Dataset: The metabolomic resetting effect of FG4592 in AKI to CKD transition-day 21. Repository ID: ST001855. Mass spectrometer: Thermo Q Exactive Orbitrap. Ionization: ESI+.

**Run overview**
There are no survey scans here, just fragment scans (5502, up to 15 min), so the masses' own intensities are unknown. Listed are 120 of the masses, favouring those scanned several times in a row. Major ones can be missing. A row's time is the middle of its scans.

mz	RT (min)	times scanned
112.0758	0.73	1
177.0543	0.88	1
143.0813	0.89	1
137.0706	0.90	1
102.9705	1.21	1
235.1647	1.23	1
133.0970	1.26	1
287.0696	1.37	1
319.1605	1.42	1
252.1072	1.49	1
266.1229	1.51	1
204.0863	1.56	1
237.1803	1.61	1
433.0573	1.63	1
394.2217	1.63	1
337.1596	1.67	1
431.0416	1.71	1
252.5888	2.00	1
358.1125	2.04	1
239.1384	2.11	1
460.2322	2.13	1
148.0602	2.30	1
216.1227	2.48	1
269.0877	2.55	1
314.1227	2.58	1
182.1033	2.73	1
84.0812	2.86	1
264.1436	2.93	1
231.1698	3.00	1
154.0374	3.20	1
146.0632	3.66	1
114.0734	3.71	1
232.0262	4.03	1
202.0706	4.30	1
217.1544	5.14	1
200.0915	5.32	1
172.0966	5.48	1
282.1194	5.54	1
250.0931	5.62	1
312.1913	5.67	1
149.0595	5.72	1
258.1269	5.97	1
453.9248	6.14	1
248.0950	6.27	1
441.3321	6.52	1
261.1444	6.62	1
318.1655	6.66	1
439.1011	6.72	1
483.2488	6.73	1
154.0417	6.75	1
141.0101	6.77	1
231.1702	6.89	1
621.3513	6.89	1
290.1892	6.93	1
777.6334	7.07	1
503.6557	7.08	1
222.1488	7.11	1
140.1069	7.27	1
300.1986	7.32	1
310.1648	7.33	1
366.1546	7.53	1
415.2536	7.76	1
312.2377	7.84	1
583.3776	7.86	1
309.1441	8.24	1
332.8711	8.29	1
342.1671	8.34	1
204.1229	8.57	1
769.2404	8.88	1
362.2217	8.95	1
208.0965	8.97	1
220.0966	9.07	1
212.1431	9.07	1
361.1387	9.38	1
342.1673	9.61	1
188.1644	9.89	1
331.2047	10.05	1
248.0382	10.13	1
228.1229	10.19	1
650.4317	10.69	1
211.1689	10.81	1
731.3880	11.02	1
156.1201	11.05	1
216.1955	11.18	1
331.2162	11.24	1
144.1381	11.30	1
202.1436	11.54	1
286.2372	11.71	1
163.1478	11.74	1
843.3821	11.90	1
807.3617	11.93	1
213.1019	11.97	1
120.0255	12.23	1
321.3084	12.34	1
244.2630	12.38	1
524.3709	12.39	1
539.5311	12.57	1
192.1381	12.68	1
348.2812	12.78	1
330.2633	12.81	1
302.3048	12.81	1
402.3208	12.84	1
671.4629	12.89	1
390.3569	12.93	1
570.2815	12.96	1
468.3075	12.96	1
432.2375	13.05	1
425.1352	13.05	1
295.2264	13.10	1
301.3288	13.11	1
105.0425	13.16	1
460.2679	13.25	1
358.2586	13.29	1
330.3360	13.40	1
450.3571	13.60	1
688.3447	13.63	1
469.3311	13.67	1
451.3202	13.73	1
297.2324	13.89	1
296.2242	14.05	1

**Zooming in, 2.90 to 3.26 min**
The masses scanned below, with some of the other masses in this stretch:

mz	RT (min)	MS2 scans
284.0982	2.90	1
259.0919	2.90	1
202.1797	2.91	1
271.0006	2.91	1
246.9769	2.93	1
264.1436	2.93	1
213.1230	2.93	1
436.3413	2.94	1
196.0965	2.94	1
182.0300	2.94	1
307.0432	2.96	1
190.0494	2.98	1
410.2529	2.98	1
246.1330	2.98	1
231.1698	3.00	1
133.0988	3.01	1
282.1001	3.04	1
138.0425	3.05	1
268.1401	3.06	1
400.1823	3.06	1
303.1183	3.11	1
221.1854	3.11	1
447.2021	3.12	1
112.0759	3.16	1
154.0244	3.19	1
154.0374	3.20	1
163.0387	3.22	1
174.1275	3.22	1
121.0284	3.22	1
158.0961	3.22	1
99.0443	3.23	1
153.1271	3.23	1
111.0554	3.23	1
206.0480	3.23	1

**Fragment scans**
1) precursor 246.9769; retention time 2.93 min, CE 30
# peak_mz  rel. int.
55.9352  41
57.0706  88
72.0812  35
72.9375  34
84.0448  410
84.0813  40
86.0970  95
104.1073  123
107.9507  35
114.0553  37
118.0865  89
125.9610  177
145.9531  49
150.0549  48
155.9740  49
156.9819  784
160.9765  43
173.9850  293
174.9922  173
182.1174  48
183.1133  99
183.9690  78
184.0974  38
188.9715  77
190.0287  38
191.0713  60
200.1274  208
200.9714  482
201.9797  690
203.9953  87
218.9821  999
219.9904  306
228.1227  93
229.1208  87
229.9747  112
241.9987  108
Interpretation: Likely iron adduct ion: FeC6H9NO6+.

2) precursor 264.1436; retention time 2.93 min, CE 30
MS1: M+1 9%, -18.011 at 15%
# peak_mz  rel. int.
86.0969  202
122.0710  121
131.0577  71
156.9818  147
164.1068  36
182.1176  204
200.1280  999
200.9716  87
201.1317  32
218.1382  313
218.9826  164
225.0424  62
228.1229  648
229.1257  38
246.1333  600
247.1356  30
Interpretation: Likely formula C11H21NO6 ([M+H]+, ion C11H22NO6+). Class: Carboxylic acids and derivatives.
Possible structures for C11H21NO6 [M+H]+ (probability):
- CC(C)CC(NCC(=O)C(O)C(O)CO)C(=O)O 0.19
- CC(C)CC(NCC1(O)OCC(O)C1O)C(=O)O (in silico) 0.06
- none of these 0.75
Assigned peaks:
- 246.1333: C11H20NO5+ (H2O lost)
- 228.1229: C11H18NO4+ (2 H2O lost)
- 218.1382: C10H20NO4+ (CH2O2 lost)
- 200.1280: C10H18NO3+ (CH2O2 + H2O lost)
- 182.1176: C10H16NO2+
- 86.0969: C5H12N+

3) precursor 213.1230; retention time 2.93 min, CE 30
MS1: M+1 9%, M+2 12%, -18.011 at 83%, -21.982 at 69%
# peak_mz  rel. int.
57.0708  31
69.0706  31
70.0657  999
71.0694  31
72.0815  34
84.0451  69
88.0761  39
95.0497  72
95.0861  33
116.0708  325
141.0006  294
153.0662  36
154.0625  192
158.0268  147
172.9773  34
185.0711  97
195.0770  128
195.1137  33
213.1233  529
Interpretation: Likely formula C10H16N2O3 ([M+H]+, ion C10H17N2O3+).
Possible structures for C10H16N2O3 [M+H]+ (probability):
- Pro-Pro, O=C(O)C1CCCN1C(=O)C1CCCN1 0.24
- 1-(2-aminopent-4-enoyl)pyrrolidine-2-carboxylic acid, C=CCC(N)C(=O)N1CCCC1C(=O)O 0.06
- none of these 0.70
Assigned peaks:
- 213.1233: precursor
- 154.0625: C8H10O3+•
- 116.0708: C5H10NO2+ (C5H7NO lost)
- 95.0497: C6H7O+
- 84.0451: C4H6NO+
- 70.0657: C4H8N+

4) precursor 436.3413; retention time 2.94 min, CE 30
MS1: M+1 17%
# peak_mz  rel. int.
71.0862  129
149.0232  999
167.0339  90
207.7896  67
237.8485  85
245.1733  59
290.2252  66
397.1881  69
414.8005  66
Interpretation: Likely formula C26H42O4 ([M+NH4]+, ion C26H46NO4+). Class: Benzene and substituted derivatives.
Possible structures for C26H42O4 [M+NH4]+ (probability):
- Dinonyl phthalate, CCCCCCCCCOC(=O)c1ccccc1C(=O)OCCCCCCCCC 0.11
- Octyl decyl phthalate, CCCCCCCCCCOC(=O)c1ccccc1C(=O)OCCCCCCCC 0.05
- 1-O-heptyl 2-O-undecyl benzene-1,2-dicarboxylate, CCCCCCCCCCCOC(=O)c1ccccc1C(=O)OCCCCCCC 0.04
- bis(2-ethylheptyl) benzene-1,2-dicarboxylate, CCCCCC(CC)COC(=O)c1ccccc1C(=O)OCC(CC)CCCCC 0.03
- none of these 0.77
Assigned peaks:
- 167.0339: C8H7O4+
- 149.0232: C8H5O3+
- 71.0862: C5H11+

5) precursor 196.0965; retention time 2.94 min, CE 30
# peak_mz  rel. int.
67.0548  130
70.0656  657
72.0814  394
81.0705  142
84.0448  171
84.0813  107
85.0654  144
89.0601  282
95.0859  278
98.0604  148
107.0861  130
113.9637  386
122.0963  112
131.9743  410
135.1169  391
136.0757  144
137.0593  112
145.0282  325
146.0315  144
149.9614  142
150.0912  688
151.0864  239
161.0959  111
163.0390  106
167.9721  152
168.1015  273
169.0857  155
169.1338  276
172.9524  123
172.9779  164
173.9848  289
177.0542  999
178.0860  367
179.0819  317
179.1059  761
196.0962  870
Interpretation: Tentative composition C10H14NO3+. The spectrum may be mixed.

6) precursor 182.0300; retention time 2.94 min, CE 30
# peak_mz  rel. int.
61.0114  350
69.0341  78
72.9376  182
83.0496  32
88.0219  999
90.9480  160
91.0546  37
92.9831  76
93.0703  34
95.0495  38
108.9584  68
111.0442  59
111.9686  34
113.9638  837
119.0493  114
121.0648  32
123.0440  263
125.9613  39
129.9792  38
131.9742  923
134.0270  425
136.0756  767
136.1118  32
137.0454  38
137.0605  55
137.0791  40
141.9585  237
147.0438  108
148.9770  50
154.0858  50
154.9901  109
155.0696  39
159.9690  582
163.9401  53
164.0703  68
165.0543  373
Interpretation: Likely formula C5H11NO2S2 ([M+H]+, ion C5H12NO2S2+). Some main peaks are unassigned, so the spectrum may be mixed. The spectrum may be mixed.

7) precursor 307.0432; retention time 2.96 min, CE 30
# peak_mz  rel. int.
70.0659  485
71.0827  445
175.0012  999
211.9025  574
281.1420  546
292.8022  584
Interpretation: Tentative composition C10H12KN4O5+. Another ion of the same compound would help confirm this. Some main peaks are unassigned, so the spectrum may be mixed.

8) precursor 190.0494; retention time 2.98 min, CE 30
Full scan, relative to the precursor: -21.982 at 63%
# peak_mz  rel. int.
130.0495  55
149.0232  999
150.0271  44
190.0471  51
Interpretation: Tentative composition C10H8NO3+.
Assigned peaks:
- 149.0232: C8H5O3+ (C2H3N lost)

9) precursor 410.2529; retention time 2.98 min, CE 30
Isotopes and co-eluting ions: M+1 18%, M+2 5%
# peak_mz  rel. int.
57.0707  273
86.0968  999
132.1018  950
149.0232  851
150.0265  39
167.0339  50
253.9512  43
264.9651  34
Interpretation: Tentative composition C22H36NO6+.
Assigned peaks:
- 167.0339: C8H7O4+
- 149.0232: C8H5O3+
- 132.1018: C6H14NO2+
- 86.0968: C5H12N+
- 57.0707: C4H9+

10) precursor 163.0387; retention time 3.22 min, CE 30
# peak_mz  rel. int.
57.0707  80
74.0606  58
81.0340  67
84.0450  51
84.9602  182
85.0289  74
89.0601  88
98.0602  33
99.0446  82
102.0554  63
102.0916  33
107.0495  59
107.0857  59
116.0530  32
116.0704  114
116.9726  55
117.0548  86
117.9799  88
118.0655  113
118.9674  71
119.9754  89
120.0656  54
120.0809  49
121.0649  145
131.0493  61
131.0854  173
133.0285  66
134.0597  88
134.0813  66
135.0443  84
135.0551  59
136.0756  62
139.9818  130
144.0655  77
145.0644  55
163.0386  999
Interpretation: Neutral losses: CO to 135.0443, CH2O to 133.0285. Small ions: 116.0704 C5H10NO2+, 107.0495 C7H7O+, 102.0554 C4H8NO2+, 99.0446 C5H7O2+, 98.0602 C5H8NO+, 89.0601 C4H9O2+, 85.0289 C4H5O2+, 84.0450 C4H6NO+, 81.0340 C5H5O+, 74.0606 C3H8NO+. The spectrum may be mixed.

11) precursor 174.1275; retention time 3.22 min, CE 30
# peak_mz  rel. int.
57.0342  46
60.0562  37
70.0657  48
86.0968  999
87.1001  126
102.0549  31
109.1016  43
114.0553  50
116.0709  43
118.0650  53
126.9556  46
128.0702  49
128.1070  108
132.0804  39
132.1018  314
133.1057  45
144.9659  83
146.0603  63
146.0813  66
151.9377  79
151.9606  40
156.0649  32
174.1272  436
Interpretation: Tentative composition C12H16N+. The spectrum may be mixed.
Possible structures for C12H15N [M+H]+ (probability):
- 3-(2-methylpropyl)-1H-indole, CC(C)Cc1c[nH]c2ccccc12 0.07
- 3-butyl-1H-indole, CCCCc1c[nH]c2ccccc12 0.06
- none of these 0.87
Assigned peaks:
- 174.1272: precursor
- 118.0650: C8H8N+ (C4H8 lost)
- 109.1016: C8H13+ (C4H3N lost)
- 86.0968: C5H12N+ (C7H4 lost)
- 70.0657: C4H8N+

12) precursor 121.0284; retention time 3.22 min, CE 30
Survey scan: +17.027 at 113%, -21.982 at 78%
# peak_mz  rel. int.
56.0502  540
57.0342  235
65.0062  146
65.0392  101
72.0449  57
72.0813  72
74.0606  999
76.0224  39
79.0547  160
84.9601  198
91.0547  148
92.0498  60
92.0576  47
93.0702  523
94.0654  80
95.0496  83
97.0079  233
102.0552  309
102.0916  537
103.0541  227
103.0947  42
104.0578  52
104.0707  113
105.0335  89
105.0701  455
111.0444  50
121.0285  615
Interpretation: Tentative composition C7H5O2+. The call may need more than this one scan. Some main peaks are unassigned, so the spectrum may be mixed.

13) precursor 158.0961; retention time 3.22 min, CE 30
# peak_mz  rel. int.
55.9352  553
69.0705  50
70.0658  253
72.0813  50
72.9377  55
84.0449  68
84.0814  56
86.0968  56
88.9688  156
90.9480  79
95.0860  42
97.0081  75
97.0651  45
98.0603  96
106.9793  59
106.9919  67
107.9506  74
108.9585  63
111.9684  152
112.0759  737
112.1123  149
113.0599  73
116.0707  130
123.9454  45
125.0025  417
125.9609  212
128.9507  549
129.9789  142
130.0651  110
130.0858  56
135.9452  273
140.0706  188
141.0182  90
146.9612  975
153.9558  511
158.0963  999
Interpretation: Small ions: 130.0651 C9H8N+, 84.0814 C5H10N+, 70.0658 C4H8N+, 69.0705 C5H9+. The spectrum may be mixed.

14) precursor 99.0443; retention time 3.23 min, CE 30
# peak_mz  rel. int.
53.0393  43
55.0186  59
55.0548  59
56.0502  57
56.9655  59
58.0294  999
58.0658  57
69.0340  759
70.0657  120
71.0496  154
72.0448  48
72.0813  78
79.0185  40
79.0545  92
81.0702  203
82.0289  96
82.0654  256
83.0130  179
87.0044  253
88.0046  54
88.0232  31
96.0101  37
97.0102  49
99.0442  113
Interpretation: Neutral losses: CH2O to 69.0340. Small ions: 83.0130 C4H3O2+, 71.0496 C4H7O+, 69.0340 C4H5O+, 58.0294 C2H4NO+, 55.0548 C4H7+, 55.0186 C3H3O+. The spectrum may be mixed.

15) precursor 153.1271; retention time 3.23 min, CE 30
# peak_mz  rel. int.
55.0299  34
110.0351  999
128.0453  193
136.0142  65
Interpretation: The ion is C10H17O+. This scan alone may not settle the call. The spectrum may be mixed.

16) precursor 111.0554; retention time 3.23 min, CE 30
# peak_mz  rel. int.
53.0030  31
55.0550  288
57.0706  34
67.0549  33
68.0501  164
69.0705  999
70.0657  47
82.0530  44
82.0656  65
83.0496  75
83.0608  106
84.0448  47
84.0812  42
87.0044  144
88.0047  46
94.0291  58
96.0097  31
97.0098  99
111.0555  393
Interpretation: Tentative composition C5H7N2O+. The call may need more than this one scan. The spectrum may be mixed.

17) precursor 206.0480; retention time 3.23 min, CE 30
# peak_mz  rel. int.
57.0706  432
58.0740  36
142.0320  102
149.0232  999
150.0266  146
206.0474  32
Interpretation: Tentative composition C7H12NO4S+. The call may need more than this one scan. Some main peaks are unassigned, so the spectrum may be mixed. The spectrum may be mixed.

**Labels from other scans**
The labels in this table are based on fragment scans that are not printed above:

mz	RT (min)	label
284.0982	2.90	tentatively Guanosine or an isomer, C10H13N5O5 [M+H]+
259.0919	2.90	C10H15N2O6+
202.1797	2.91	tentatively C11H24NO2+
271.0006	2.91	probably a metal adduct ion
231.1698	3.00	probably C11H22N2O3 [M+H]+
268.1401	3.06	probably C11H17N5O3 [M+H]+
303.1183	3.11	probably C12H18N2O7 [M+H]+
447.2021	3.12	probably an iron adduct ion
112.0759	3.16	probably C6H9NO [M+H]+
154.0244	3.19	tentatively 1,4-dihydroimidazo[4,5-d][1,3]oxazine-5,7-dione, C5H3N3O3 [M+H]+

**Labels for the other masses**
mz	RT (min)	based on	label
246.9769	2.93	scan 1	probably an iron adduct ion
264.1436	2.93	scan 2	probably C11H21NO6 [M+H]+
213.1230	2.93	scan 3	probably C10H16N2O3 [M+H]+
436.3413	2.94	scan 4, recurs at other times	probably C26H42O4 [M+NH4]+ (perhaps background, or a peak's tail)
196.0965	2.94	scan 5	tentatively C10H14NO3+ (the spectrum may be mixed)
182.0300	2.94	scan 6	probably C5H11NO2S2 [M+H]+ (the spectrum may be mixed)
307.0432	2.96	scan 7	tentatively C10H12KN4O5+ (the spectrum may be mixed)
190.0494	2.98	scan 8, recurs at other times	tentatively C10H8NO3+ (perhaps background, or a peak's tail)
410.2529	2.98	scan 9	tentatively C22H36NO6+
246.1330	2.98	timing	probably [M+H-H2O]+ of the molecule that gives 264.1436 (C11H21NO6)
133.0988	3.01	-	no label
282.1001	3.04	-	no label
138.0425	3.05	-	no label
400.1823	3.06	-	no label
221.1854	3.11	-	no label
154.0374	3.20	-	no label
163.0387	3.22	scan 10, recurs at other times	no label (perhaps background, or a peak's tail)
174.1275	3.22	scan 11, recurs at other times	tentatively C12H16N+ (the spectrum may be mixed) (perhaps background, or a peak's tail)
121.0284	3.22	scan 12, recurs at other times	tentatively C7H5O2+ (the spectrum may be mixed) (perhaps background, or a peak's tail)
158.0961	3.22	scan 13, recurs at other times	no label (perhaps background, or a peak's tail)
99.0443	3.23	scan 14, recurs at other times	no label (perhaps background, or a peak's tail)
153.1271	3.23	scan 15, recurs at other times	probably C10H17O+ (the spectrum may be mixed) (perhaps background, or a peak's tail)
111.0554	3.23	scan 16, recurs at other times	tentatively C5H7N2O+ (the spectrum may be mixed) (perhaps background, or a peak's tail)
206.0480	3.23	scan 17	tentatively C7H12NO4S+ (the spectrum may be mixed)

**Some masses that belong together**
- At 2.93 min, 2 masses probably come from one molecule, C11H21NO6: 264.1436 [M+H]+ and 246.1330 [M+H-H2O]+.